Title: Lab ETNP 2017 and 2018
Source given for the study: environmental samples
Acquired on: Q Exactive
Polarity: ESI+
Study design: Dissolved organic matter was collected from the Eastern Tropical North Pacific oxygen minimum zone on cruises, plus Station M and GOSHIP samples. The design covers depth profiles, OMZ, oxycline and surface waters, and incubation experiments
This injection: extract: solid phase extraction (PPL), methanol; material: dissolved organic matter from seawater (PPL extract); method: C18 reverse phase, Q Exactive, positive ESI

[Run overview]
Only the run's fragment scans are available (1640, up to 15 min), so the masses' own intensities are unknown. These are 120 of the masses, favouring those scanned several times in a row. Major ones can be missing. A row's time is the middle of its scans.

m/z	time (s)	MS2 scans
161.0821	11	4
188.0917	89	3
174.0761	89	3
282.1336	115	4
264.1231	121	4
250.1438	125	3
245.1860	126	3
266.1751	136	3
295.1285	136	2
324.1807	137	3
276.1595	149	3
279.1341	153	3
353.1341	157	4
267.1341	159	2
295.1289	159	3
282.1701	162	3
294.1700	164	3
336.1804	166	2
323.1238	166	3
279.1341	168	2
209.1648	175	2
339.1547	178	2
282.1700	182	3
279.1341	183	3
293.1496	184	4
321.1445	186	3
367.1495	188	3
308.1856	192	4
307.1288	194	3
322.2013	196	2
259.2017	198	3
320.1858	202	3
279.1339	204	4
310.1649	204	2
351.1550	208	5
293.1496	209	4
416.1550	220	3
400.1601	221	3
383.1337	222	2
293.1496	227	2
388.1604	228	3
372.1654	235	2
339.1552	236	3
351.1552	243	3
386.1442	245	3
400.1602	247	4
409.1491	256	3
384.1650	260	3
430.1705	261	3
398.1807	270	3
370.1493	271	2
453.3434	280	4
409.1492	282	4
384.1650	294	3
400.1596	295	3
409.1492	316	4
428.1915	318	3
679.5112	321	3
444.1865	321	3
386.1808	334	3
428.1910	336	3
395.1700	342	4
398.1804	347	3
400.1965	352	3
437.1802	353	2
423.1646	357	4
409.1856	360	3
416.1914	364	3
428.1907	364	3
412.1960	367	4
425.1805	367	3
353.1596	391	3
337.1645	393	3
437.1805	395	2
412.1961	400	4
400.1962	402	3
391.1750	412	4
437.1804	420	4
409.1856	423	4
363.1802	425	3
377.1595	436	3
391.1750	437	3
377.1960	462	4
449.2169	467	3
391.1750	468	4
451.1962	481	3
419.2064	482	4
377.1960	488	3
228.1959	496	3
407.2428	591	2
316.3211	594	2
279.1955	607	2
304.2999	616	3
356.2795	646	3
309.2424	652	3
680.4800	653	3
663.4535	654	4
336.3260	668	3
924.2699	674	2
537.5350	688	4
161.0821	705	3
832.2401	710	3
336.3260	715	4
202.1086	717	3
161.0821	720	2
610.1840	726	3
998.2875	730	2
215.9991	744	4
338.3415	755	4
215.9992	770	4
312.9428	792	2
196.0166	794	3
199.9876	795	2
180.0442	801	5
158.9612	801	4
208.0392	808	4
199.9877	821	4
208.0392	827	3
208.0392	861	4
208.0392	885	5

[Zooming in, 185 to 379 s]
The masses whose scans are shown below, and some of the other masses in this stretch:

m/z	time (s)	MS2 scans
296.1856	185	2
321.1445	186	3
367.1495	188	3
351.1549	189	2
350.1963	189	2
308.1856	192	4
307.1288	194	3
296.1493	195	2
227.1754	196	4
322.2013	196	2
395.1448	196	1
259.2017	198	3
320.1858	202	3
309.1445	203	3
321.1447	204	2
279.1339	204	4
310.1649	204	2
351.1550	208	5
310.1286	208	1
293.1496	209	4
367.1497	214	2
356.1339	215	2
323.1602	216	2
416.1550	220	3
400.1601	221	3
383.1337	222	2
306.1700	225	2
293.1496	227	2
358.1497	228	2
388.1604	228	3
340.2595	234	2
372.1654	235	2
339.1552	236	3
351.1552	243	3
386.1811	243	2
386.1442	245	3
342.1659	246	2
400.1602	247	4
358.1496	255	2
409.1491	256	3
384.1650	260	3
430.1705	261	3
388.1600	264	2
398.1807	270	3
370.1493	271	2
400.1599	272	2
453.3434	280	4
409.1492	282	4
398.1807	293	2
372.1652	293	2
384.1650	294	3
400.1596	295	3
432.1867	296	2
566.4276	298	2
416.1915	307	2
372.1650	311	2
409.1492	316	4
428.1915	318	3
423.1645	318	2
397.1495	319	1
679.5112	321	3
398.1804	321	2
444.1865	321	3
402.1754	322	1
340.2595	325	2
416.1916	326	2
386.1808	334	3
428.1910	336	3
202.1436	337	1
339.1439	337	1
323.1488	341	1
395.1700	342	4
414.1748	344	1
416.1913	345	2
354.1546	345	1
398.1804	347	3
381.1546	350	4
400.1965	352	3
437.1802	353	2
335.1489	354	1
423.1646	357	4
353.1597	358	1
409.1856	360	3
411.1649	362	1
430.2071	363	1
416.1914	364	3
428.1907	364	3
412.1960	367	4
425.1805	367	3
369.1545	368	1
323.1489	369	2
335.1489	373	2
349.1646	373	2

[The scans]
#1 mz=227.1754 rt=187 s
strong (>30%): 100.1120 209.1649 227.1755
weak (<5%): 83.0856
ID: Ion formula C12H23N2O2+; adduct and structure open. Estimated probability 1.00.
Fragment ions:
m/z 227.1755 C12H23N2O2+ (precursor)
m/z 209.1649 C12H21N2O+ (H2O lost)
m/z 100.1120 C6H14N+
m/z 83.0856 C6H11+

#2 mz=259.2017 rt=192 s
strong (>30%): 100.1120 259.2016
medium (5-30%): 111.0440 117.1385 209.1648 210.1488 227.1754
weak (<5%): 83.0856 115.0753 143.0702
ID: C13H27N2O3+; most likely C13H26N2O3 as [M+H]+. No structure assigned. Estimated probability 0.99.
Fragment ions:
m/z 259.2016 C13H27N2O3+ (precursor)
m/z 227.1754 C12H23N2O2+ (CH4O lost)
m/z 210.1488 C12H20NO2+
m/z 209.1648 C12H21N2O+
m/z 117.1385 C6H17N2+
m/z 111.0440 C6H7O2+
m/z 100.1120 C6H14N+
m/z 83.0856 C6H11+
Structure candidates for C13H26N2O3 [M+H]+, most likely first:
methyl 6-(6-aminohexylamino)-6-oxohexanoate, COC(=O)CCCCC(=O)NCCCCCCN 0.45
7-(6-aminohexylamino)-7-oxoheptanoic acid, NCCCCCCNC(=O)CCCCCC(=O)O 0.18
not listed 0.37

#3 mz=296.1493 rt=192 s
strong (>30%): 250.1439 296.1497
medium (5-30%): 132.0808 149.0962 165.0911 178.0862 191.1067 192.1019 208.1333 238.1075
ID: C15H22NO5+; most likely C15H21NO5 as [M+H]+. No structure assigned. Estimated probability 0.90.
Fragment ions:
m/z 296.1497 C15H22NO5+ (precursor)
m/z 250.1439 C14H20NO3+ (CH2O2 lost)
m/z 238.1075 C12H16NO4+ (C3H6O lost)
m/z 208.1333 C12H18NO2+ (C3H4O3 lost)
m/z 192.1019 C11H14NO2+
m/z 191.1067 C12H15O2+
m/z 178.0862 C10H12NO2+
m/z 165.0911 C10H13O2+
m/z 149.0962 C10H13O+
m/z 132.0808 C9H10N+

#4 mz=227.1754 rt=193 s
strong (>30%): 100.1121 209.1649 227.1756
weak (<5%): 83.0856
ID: Ion formula C12H23N2O2+; adduct and structure open. Estimated probability 1.00.
Fragment ions:
m/z 227.1756 C12H23N2O2+ (precursor)
m/z 209.1649 C12H21N2O+ (H2O lost)
m/z 100.1121 C6H14N+
m/z 83.0856 C6H11+

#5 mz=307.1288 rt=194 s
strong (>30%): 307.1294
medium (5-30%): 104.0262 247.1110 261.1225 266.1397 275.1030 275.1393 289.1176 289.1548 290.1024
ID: Ion formula C15H19N2O5+; adduct and structure open. Estimated probability 0.99.
Fragment ions:
m/z 307.1294 C15H19N2O5+ (precursor)
m/z 290.1024 C15H16NO5+ (NH3 lost)
m/z 289.1176 C15H17N2O4+ (H2O lost)
m/z 275.1030 C14H15N2O4+ (CH4O lost)
m/z 104.0262 C7H4O+•

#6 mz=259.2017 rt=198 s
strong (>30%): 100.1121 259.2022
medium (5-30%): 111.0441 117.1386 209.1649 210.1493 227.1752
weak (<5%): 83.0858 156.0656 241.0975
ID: C13H27N2O3+; most likely C13H26N2O3 as [M+H]+. No structure assigned. Estimated probability 0.96. Likely class: Fatty Acyls.
Fragment ions:
m/z 259.2022 C13H27N2O3+ (precursor)
m/z 227.1752 C12H23N2O2+ (CH4O lost)
m/z 210.1493 C12H20NO2+
m/z 209.1649 C12H21N2O+
m/z 117.1386 C6H17N2+
m/z 111.0441 C6H7O2+
m/z 100.1121 C6H14N+
m/z 83.0858 C6H11+
Structure candidates for C13H26N2O3 [M+H]+, most likely first:
methyl 6-(6-aminohexylamino)-6-oxohexanoate, COC(=O)CCCCC(=O)NCCCCCCN 0.45
7-(6-aminohexylamino)-7-oxoheptanoic acid, NCCCCCCNC(=O)CCCCCC(=O)O 0.18
not listed 0.37

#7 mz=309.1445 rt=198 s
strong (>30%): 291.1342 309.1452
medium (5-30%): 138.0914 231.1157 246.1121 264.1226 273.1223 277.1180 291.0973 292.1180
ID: Ion formula C15H21N2O5+; adduct and structure open. Estimated probability 0.99.
Fragment ions:
m/z 309.1452 C15H21N2O5+ (precursor)
m/z 292.1180 C15H18NO5+ (NH3 lost)
m/z 291.1342 C15H19N2O4+ (H2O lost)
m/z 277.1180 C14H17N2O4+ (CH4O lost)
m/z 264.1226 C14H18NO4+ (CH3NO lost)
m/z 246.1121 C14H16NO3+ (CH5NO2 lost)
m/z 138.0914 C8H12NO+

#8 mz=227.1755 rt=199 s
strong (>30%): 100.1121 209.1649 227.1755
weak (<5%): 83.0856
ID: Ion formula C12H23N2O2+; adduct and structure open. Estimated probability 1.00.
Fragment ions:
m/z 227.1755 C12H23N2O2+ (precursor)
m/z 209.1649 C12H21N2O+ (H2O lost)
m/z 100.1121 C6H14N+
m/z 83.0856 C6H11+

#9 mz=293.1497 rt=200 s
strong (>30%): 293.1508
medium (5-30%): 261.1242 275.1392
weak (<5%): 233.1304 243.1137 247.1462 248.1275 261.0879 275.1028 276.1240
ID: Ion formula C15H21N2O4+; adduct and structure open. Estimated probability 0.99.
Fragment ions:
m/z 293.1508 C15H21N2O4+ (precursor)
m/z 276.1240 C15H18NO4+ (NH3 lost)
m/z 275.1392 C15H19N2O3+ (H2O lost)
m/z 261.1242 C14H17N2O3+ (CH4O lost)
m/z 248.1275 C14H18NO3+ (CH3NO lost)
m/z 243.1137 C14H15N2O2+
Structure candidates for C15H20N2O4 [M+H]+, most likely first:
Epiderstatin, CC1CC(C)C(O)=NC1=CC(=O)CC1CC(=O)N=C(O)C1 0.06
Bripiodionen, CC(C)C1OC(=C2C(=O)C(CC(N)=O)N=C2O)C=CC1C 0.06
not listed 0.88

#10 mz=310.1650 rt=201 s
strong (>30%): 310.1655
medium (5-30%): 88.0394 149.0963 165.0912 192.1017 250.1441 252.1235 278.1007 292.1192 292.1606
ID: Ion formula C16H24NO5+; adduct and structure open. Estimated probability 1.00.
Fragment ions:
m/z 310.1655 C16H24NO5+ (precursor)
m/z 252.1235 C13H18NO4+ (C3H6O lost)
m/z 250.1441 C14H20NO3+ (C2H4O2 lost)
m/z 192.1017 C11H14NO2+
m/z 165.0912 C10H13O2+
m/z 149.0963 C10H13O+
m/z 88.0394 C3H6NO2+

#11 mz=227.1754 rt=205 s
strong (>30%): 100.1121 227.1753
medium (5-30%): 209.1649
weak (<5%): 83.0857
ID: Ion formula C12H23N2O2+; adduct and structure open. Estimated probability 1.00.
Fragment ions:
m/z 227.1753 C12H23N2O2+ (precursor)
m/z 209.1649 C12H21N2O+ (H2O lost)
m/z 100.1121 C6H14N+
m/z 83.0857 C6H11+

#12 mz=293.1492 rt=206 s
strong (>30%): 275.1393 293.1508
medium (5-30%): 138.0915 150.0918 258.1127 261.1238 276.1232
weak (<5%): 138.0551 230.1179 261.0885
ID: Ion formula C15H21N2O4+; adduct and structure open. Possibly formed in the source. Estimated probability 1.00.
Fragment ions:
m/z 293.1508 C15H21N2O4+ (precursor)
m/z 276.1232 C15H18NO4+ (NH3 lost)
m/z 275.1393 C15H19N2O3+ (H2O lost)
m/z 261.1238 C14H17N2O3+ (CH4O lost)
m/z 258.1127 C15H16NO3+ (H2O + NH3 lost)
m/z 230.1179 C14H16NO2+ (CH5NO2 lost)
m/z 150.0918 C9H12NO+
m/z 138.0915 C8H12NO+
m/z 138.0551 C7H8NO2+

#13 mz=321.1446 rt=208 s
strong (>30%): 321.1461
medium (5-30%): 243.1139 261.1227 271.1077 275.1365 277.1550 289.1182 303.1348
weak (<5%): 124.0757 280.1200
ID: Ion formula C16H21N2O5+; adduct and structure open. Estimated probability 1.00.
Fragment ions:
m/z 321.1461 C16H21N2O5+ (precursor)
m/z 303.1348 C16H19N2O4+ (H2O lost)
m/z 289.1182 C15H17N2O4+ (CH4O lost)
m/z 277.1550 C15H21N2O3+ (CO2 lost)
m/z 271.1077 C15H15N2O3+
m/z 261.1227 C14H17N2O3+ (C2H4O2 lost)
m/z 243.1139 C14H15N2O2+ (C2H6O3 lost)
m/z 124.0757 C7H10NO+

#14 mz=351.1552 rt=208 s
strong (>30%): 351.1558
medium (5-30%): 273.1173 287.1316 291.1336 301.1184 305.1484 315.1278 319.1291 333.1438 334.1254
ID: Ion formula C17H23N2O6+; adduct and structure open. Estimated probability 0.98.
Fragment ions:
m/z 351.1558 C17H23N2O6+ (precursor)
m/z 333.1438 C17H21N2O5+ (H2O lost)
m/z 319.1291 C16H19N2O5+ (CH4O lost)
m/z 301.1184 C16H17N2O4+
m/z 291.1336 C15H19N2O4+ (C2H4O2 lost)

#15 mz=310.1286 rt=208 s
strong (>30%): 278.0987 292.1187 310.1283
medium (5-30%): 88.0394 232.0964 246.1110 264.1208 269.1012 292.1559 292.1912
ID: Ion formula C15H20NO6+; adduct and structure open. Estimated probability 1.00.
Fragment ions:
m/z 310.1283 C15H20NO6+ (precursor)
m/z 292.1187 C15H18NO5+ (H2O lost)
m/z 269.1012 C13H17O6+ (C2H3N lost)
m/z 232.0964 C13H14NO3+ (C2H6O3 lost)
m/z 88.0394 C3H6NO2+

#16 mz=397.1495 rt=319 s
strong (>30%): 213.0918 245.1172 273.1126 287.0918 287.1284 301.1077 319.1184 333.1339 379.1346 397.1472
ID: C19H25O9+; most likely C19H24O9 as [M+H]+. No structure assigned. Estimated probability 0.95.
Fragment ions:
m/z 397.1472 C19H25O9+ (precursor)
m/z 333.1339 C18H21O6+ (CH2O2 + H2O lost)
m/z 319.1184 C17H19O6+ (C2H6O3 lost)
m/z 301.1077 C17H17O5+
m/z 287.1284 C17H19O4+
m/z 287.0918 C16H15O5+
m/z 273.1126 C16H17O4+
m/z 245.1172 C15H17O3+
m/z 213.0918 C14H13O2+

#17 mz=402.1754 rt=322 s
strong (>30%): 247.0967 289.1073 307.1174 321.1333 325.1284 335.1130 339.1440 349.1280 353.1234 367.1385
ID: C18H28NO9+; most likely C18H24O9 as [M+NH4]+. No structure assigned. Estimated probability 0.98.
Fragment ions:
m/z 367.1385 C18H23O8+ (H2O + NH3 lost)
m/z 353.1234 C17H21O8+
m/z 349.1280 C18H21O7+ (2 H2O + NH3 lost)
m/z 339.1440 C17H23O7+ (CH5NO2 lost)
m/z 335.1130 C17H19O7+
m/z 325.1284 C16H21O7+ (C2H7NO2 lost)
m/z 321.1333 C17H21O6+
m/z 307.1174 C16H19O6+
m/z 289.1073 C16H17O5+

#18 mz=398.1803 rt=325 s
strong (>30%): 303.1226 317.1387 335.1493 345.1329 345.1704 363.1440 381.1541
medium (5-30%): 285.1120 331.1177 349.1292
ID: C19H28NO8+; most likely C19H24O8 as [M+NH4]+. No structure assigned. Estimated probability 0.95.
Fragment ions:
m/z 381.1541 C19H25O8+ (NH3 lost)
m/z 363.1440 C19H23O7+ (H2O + NH3 lost)
m/z 349.1292 C18H21O7+
m/z 345.1329 C19H21O6+ (2 H2O + NH3 lost)
m/z 335.1493 C18H23O6+ (CH5NO2 lost)
m/z 331.1177 C18H19O6+
m/z 317.1387 C18H21O5+
m/z 303.1226 C17H19O5+
m/z 285.1120 C17H17O4+

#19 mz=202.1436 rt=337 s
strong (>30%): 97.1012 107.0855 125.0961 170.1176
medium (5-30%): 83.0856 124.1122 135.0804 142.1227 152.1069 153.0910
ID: Ion formula C10H20NO3+; adduct and structure open. Estimated probability 1.00. Likely class: Fatty Acyls.
Fragment ions:
m/z 170.1176 C9H16NO2+ (CH4O lost)
m/z 153.0910 C9H13O2+
m/z 152.1069 C9H14NO+
m/z 142.1227 C8H16NO+ (C2H4O2 lost)
m/z 135.0804 C9H11O+
m/z 125.0961 C8H13O+ (C2H7NO2 lost)
m/z 124.1122 C8H14N+ (C2H6O3 lost)
m/z 107.0855 C8H11+
m/z 97.1012 C7H13+
m/z 83.0856 C6H11+

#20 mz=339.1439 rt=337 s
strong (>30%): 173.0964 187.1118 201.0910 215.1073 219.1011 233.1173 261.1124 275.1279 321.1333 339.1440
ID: Ion formula C17H23O7+; adduct and structure open. Estimated probability 1.00.
Fragment ions:
m/z 339.1440 C17H23O7+ (precursor)
m/z 321.1333 C17H21O6+ (H2O lost)
m/z 275.1279 C16H19O4+ (CH2O2 + H2O lost)
m/z 261.1124 C15H17O4+ (C2H6O3 lost)
m/z 233.1173 C14H17O3+
m/z 219.1011 C13H15O3+
m/z 215.1073 C14H15O2+
m/z 201.0910 C13H13O2+
m/z 187.1118 C13H15O+
m/z 173.0964 C12H13O+

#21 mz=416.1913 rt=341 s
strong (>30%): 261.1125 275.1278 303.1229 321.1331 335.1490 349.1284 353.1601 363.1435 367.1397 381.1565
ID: C19H30NO9+; most likely C19H26O9 as [M+NH4]+. No structure assigned. Estimated probability 0.97.
Fragment ions:
m/z 367.1397 C18H23O8+
m/z 363.1435 C19H23O7+ (2 H2O + NH3 lost)
m/z 353.1601 C18H25O7+ (CH5NO2 lost)
m/z 349.1284 C18H21O7+
m/z 335.1490 C18H23O6+
m/z 321.1331 C17H21O6+
m/z 303.1229 C17H19O5+
m/z 275.1278 C16H19O4+

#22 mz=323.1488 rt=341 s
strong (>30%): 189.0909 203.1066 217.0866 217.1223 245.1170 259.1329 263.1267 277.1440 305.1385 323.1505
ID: Ion formula C17H23O6+; adduct and structure open. Estimated probability 1.00.
Fragment ions:
m/z 323.1505 C17H23O6+ (precursor)
m/z 305.1385 C17H21O5+ (H2O lost)
m/z 277.1440 C16H21O4+ (CH2O2 lost)
m/z 259.1329 C16H19O3+ (CH2O2 + H2O lost)
m/z 245.1170 C15H17O3+ (C2H6O3 lost)
m/z 217.1223 C14H17O2+
m/z 217.0866 C13H13O3+
m/z 203.1066 C13H15O2+
m/z 189.0909 C12H13O2+

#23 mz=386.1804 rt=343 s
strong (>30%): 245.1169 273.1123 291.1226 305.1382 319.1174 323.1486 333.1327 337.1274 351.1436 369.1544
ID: C18H28NO8+; most likely C18H24O8 as [M+NH4]+. No structure assigned. Estimated probability 0.97.
Fragment ions:
m/z 369.1544 C18H25O8+ (NH3 lost)
m/z 351.1436 C18H23O7+ (H2O + NH3 lost)
m/z 337.1274 C17H21O7+
m/z 333.1327 C18H21O6+ (2 H2O + NH3 lost)
m/z 323.1486 C17H23O6+ (CH5NO2 lost)
m/z 319.1174 C17H19O6+
m/z 305.1382 C17H21O5+
m/z 291.1226 C16H19O5+
m/z 273.1123 C16H17O4+
m/z 245.1169 C15H17O3+

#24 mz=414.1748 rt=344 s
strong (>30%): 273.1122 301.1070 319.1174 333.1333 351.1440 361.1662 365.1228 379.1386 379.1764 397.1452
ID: Ion formula C19H28NO9+; adduct and structure open. Estimated probability 1.00.
Fragment ions:
m/z 379.1386 C19H23O8+ (H2O + NH3 lost)
m/z 365.1228 C18H21O8+
m/z 351.1440 C18H23O7+ (CH5NO2 lost)
m/z 333.1333 C18H21O6+
m/z 319.1174 C17H19O6+
m/z 301.1070 C17H17O5+
m/z 273.1122 C16H17O4+

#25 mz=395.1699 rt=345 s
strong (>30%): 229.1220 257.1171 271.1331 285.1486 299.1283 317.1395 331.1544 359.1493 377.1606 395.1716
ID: C20H27O8+; most likely C20H26O8 as [M+H]+. No structure assigned. Estimated probability 0.96.
Fragment ions:
m/z 395.1716 C20H27O8+ (precursor)
m/z 377.1606 C20H25O7+ (H2O lost)
m/z 359.1493 C20H23O6+ (2 H2O lost)
m/z 331.1544 C19H23O5+ (CH2O2 + H2O lost)
m/z 317.1395 C18H21O5+ (C2H6O3 lost)
m/z 299.1283 C18H19O4+
m/z 285.1486 C18H21O3+
m/z 271.1331 C17H19O3+
m/z 257.1171 C16H17O3+
m/z 229.1220 C15H17O2+

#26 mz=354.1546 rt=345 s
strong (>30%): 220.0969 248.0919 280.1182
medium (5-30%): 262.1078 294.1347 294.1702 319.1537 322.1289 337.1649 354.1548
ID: Ion formula C17H24NO7+; adduct and structure open. Estimated probability 0.95.
Fragment ions:
m/z 354.1548 C17H24NO7+ (precursor)
m/z 322.1289 C16H20NO6+ (CH4O lost)
m/z 294.1347 C15H20NO5+ (C2H4O2 lost)
m/z 280.1182 C14H18NO5+ (C3H6O2 lost)
m/z 262.1078 C14H16NO4+ (C3H8O3 lost)
m/z 248.0919 C13H14NO4+
m/z 220.0969 C12H14NO3+

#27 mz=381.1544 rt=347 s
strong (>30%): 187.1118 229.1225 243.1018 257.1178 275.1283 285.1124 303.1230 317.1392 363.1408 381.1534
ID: C19H25O8+; most likely C19H24O8 as [M+H]+. No structure assigned. Estimated probability 0.91.
Fragment ions:
m/z 381.1534 C19H25O8+ (precursor)
m/z 317.1392 C18H21O5+ (CH2O2 + H2O lost)
m/z 303.1230 C17H19O5+ (C2H6O3 lost)
m/z 285.1124 C17H17O4+
m/z 275.1283 C16H19O4+
m/z 257.1178 C16H17O3+
m/z 243.1018 C15H15O3+
m/z 229.1225 C15H17O2+
m/z 187.1118 C13H15O+

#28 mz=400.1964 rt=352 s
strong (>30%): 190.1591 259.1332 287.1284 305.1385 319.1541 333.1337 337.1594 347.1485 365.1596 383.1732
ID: Ion formula C19H30NO8+; adduct and structure open. Estimated probability 1.00.
Fragment ions:
m/z 365.1596 C19H25O7+ (H2O + NH3 lost)
m/z 347.1485 C19H23O6+ (2 H2O + NH3 lost)
m/z 333.1337 C18H21O6+
m/z 319.1541 C18H23O5+
m/z 305.1385 C17H21O5+
m/z 287.1284 C17H19O4+
m/z 259.1332 C16H19O3+
m/z 190.1591 C13H20N+

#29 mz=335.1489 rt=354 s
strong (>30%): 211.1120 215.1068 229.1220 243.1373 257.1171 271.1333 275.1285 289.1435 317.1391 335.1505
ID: Ion formula C18H23O6+; adduct and structure open. Estimated probability 1.00.
Fragment ions:
m/z 335.1505 C18H23O6+ (precursor)
m/z 317.1391 C18H21O5+ (H2O lost)
m/z 289.1435 C17H21O4+ (CH2O2 lost)
m/z 275.1285 C16H19O4+ (C2H4O2 lost)
m/z 271.1333 C17H19O3+ (CH2O2 + H2O lost)
m/z 257.1171 C16H17O3+ (C2H6O3 lost)
m/z 243.1373 C16H19O2+ (C2H4O4 lost)
m/z 229.1220 C15H17O2+
m/z 215.1068 C14H15O2+
m/z 211.1120 C15H15O+

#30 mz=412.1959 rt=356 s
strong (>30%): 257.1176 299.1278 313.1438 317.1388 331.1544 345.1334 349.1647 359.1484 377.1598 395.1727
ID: C20H30NO8+; most likely C20H26O8 as [M+NH4]+. No structure assigned. Estimated probability 0.96.
Fragment ions:
m/z 377.1598 C20H25O7+ (H2O + NH3 lost)
m/z 359.1484 C20H23O6+ (2 H2O + NH3 lost)
m/z 349.1647 C19H25O6+ (CH5NO2 lost)
m/z 345.1334 C19H21O6+
m/z 331.1544 C19H23O5+
m/z 317.1388 C18H21O5+
m/z 313.1438 C19H21O4+
m/z 299.1278 C18H19O4+

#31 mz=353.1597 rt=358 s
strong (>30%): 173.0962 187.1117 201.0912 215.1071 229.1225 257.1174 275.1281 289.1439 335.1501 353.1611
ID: Ion formula C18H25O7+; adduct and structure open. Estimated probability 1.00.
Fragment ions:
m/z 353.1611 C18H25O7+ (precursor)
m/z 289.1439 C17H21O4+ (CH2O2 + H2O lost)
m/z 275.1281 C16H19O4+ (C2H6O3 lost)
m/z 257.1174 C16H17O3+
m/z 229.1225 C15H17O2+
m/z 215.1071 C14H15O2+
m/z 201.0912 C13H13O2+
m/z 187.1117 C13H15O+
m/z 173.0962 C12H13O+

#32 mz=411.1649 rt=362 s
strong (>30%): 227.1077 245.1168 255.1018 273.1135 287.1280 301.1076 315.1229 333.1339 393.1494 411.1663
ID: C20H27O9+; most likely C20H26O9 as [M+H]+. No structure assigned. Estimated probability 0.92.
Fragment ions:
m/z 411.1663 C20H27O9+ (precursor)
m/z 333.1339 C18H21O6+ (C2H6O3 lost)
m/z 315.1229 C18H19O5+
m/z 301.1076 C17H17O5+
m/z 287.1280 C17H19O4+
m/z 245.1168 C15H17O3+
m/z 227.1077 C15H15O2+

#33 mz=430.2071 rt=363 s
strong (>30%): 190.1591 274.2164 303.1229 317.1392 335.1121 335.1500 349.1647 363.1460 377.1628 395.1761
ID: Ion formula C20H32NO9+; adduct and structure open. Estimated probability 0.99.
Fragment ions:
m/z 349.1647 C19H25O6+
m/z 335.1500 C18H23O6+
m/z 335.1121 C17H19O7+
m/z 317.1392 C18H21O5+
m/z 303.1229 C17H19O5+
m/z 274.2164 C18H28NO+
m/z 190.1591 C13H20N+

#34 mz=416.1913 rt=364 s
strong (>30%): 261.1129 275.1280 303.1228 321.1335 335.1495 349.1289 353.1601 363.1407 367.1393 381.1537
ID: C19H30NO9+; most likely C19H26O9 as [M+NH4]+. No structure assigned. Estimated probability 0.96.
Fragment ions:
m/z 381.1537 C19H25O8+ (H2O + NH3 lost)
m/z 367.1393 C18H23O8+
m/z 353.1601 C18H25O7+ (CH5NO2 lost)
m/z 349.1289 C18H21O7+
m/z 335.1495 C18H23O6+
m/z 321.1335 C17H21O6+
m/z 303.1228 C17H19O5+
m/z 275.1280 C16H19O4+

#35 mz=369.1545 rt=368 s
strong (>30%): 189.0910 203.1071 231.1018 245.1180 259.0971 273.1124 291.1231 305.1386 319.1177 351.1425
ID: C18H25O8+; most likely C18H24O8 as [M+H]+. No structure assigned. Estimated probability 0.89.
Fragment ions:
m/z 319.1177 C17H19O6+
m/z 305.1386 C17H21O5+ (CH2O2 + H2O lost)
m/z 291.1231 C16H19O5+ (C2H6O3 lost)
m/z 273.1124 C16H17O4+
m/z 259.0971 C15H15O4+
m/z 245.1180 C15H17O3+
m/z 231.1018 C14H15O3+
m/z 203.1071 C13H15O2+
m/z 189.0910 C12H13O2+

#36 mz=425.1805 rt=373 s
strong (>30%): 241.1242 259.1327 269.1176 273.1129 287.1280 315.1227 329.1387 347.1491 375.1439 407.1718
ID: C21H29O9+; most likely C21H28O9 as [M+H]+. No structure assigned. Estimated probability 0.97.
Fragment ions:
m/z 375.1439 C20H23O7+
m/z 347.1491 C19H23O6+ (C2H6O3 lost)
m/z 329.1387 C19H21O5+
m/z 315.1227 C18H19O5+
m/z 287.1280 C17H19O4+
m/z 273.1129 C16H17O4+
m/z 259.1327 C16H19O3+

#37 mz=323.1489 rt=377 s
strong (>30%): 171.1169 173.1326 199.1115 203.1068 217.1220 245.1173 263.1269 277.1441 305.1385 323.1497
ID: C17H23O6+; most likely C17H22O6 as [M+H]+. No structure assigned. Estimated probability 0.90.
Fragment ions:
m/z 323.1497 C17H23O6+ (precursor)
m/z 305.1385 C17H21O5+ (H2O lost)
m/z 277.1441 C16H21O4+ (CH2O2 lost)
m/z 263.1269 C15H19O4+ (C2H4O2 lost)
m/z 245.1173 C15H17O3+ (C2H6O3 lost)
m/z 217.1220 C14H17O2+
m/z 203.1068 C13H15O2+
m/z 199.1115 C14H15O+
m/z 173.1326 C13H17+
m/z 171.1169 C13H15+

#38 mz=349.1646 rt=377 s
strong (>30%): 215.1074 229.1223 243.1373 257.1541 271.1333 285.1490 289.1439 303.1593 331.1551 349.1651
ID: Ion formula C19H25O6+; adduct and structure open. Estimated probability 1.00.
Fragment ions:
m/z 349.1651 C19H25O6+ (precursor)
m/z 331.1551 C19H23O5+ (H2O lost)
m/z 303.1593 C18H23O4+ (CH2O2 lost)
m/z 289.1439 C17H21O4+ (C2H4O2 lost)
m/z 285.1490 C18H21O3+ (CH2O2 + H2O lost)
m/z 271.1333 C17H19O3+ (C2H6O3 lost)
m/z 257.1541 C17H21O2+ (C2H4O4 lost)
m/z 243.1373 C16H19O2+
m/z 229.1223 C15H17O2+
m/z 215.1074 C14H15O2+

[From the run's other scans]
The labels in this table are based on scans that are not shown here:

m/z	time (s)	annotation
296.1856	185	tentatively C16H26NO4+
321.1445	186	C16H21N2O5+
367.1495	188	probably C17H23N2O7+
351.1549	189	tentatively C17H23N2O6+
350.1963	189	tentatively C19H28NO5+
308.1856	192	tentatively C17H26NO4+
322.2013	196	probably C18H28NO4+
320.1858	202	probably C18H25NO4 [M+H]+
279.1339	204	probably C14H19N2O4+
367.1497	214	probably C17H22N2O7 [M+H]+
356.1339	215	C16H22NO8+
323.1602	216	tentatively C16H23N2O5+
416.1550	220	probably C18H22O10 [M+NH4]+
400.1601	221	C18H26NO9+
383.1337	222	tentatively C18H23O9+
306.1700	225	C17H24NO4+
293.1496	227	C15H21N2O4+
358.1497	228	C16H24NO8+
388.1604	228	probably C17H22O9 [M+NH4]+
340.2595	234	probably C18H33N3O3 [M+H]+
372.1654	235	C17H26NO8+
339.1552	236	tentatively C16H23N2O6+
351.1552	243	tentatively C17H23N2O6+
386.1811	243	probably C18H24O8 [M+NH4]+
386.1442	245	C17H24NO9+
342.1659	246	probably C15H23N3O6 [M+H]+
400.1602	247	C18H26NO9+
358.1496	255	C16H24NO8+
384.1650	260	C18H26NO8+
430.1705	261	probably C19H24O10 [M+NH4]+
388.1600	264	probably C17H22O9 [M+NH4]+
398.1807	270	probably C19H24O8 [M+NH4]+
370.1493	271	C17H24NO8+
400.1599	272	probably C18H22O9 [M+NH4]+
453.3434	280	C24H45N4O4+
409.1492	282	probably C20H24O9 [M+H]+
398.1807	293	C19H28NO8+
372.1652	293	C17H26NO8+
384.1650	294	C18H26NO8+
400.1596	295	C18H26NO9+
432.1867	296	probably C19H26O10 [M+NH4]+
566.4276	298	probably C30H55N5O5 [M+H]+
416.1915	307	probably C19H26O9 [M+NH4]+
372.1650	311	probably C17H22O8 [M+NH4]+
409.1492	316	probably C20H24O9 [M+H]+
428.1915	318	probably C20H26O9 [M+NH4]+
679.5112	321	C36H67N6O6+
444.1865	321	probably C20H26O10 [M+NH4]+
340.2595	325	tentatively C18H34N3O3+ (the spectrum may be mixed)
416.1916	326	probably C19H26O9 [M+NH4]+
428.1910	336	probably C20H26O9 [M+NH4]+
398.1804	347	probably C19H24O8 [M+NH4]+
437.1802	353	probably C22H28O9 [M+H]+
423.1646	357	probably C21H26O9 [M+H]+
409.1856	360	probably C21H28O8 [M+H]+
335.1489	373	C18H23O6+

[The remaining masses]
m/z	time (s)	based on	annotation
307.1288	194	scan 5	C15H19N2O5+
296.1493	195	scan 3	probably C15H21NO5 [M+H]+
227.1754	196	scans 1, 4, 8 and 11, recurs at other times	C12H23N2O2+ (perhaps background, or a peak's tail)
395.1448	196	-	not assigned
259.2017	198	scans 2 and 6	probably C13H26N2O3 [M+H]+
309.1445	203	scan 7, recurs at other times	C15H21N2O5+ (perhaps background, or a peak's tail)
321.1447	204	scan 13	C16H21N2O5+
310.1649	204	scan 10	C16H24NO5+
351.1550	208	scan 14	C17H23N2O6+
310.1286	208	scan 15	C15H20NO6+
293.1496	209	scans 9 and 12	C15H21N2O4+
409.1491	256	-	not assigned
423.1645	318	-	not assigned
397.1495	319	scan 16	probably C19H24O9 [M+H]+
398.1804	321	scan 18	probably C19H24O8 [M+NH4]+
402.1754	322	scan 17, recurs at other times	probably C18H24O9 [M+NH4]+ (perhaps background, or a peak's tail)
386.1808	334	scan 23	probably C18H24O8 [M+NH4]+
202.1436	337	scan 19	C10H20NO3+
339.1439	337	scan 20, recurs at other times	C17H23O7+ (perhaps background, or a peak's tail)
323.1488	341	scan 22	C17H23O6+
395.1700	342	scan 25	probably C20H26O8 [M+H]+
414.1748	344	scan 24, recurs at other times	C19H28NO9+ (perhaps background, or a peak's tail)
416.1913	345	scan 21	probably C19H26O9 [M+NH4]+
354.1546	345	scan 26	C17H24NO7+
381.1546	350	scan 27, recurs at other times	probably C19H24O8 [M+H]+ (perhaps background, or a peak's tail)
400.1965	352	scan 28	C19H30NO8+
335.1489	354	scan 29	C18H23O6+
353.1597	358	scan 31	C18H25O7+
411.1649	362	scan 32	probably C20H26O9 [M+H]+
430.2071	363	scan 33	C20H32NO9+
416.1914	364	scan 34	probably C19H26O9 [M+NH4]+
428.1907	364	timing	probably [M+NH4]+ of the molecule that gives 411.1649 (C20H26O9)
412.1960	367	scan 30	probably C20H26O8 [M+NH4]+
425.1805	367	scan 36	probably C21H28O9 [M+H]+
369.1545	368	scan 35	probably C18H24O8 [M+H]+
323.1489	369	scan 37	probably C17H22O6 [M+H]+
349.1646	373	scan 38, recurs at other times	C19H25O6+ (perhaps background, or a peak's tail)

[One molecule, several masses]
- At 362 s, 2 masses probably come from one molecule, C20H26O9: 411.1649 [M+H]+ and 428.1907 [M+NH4]+.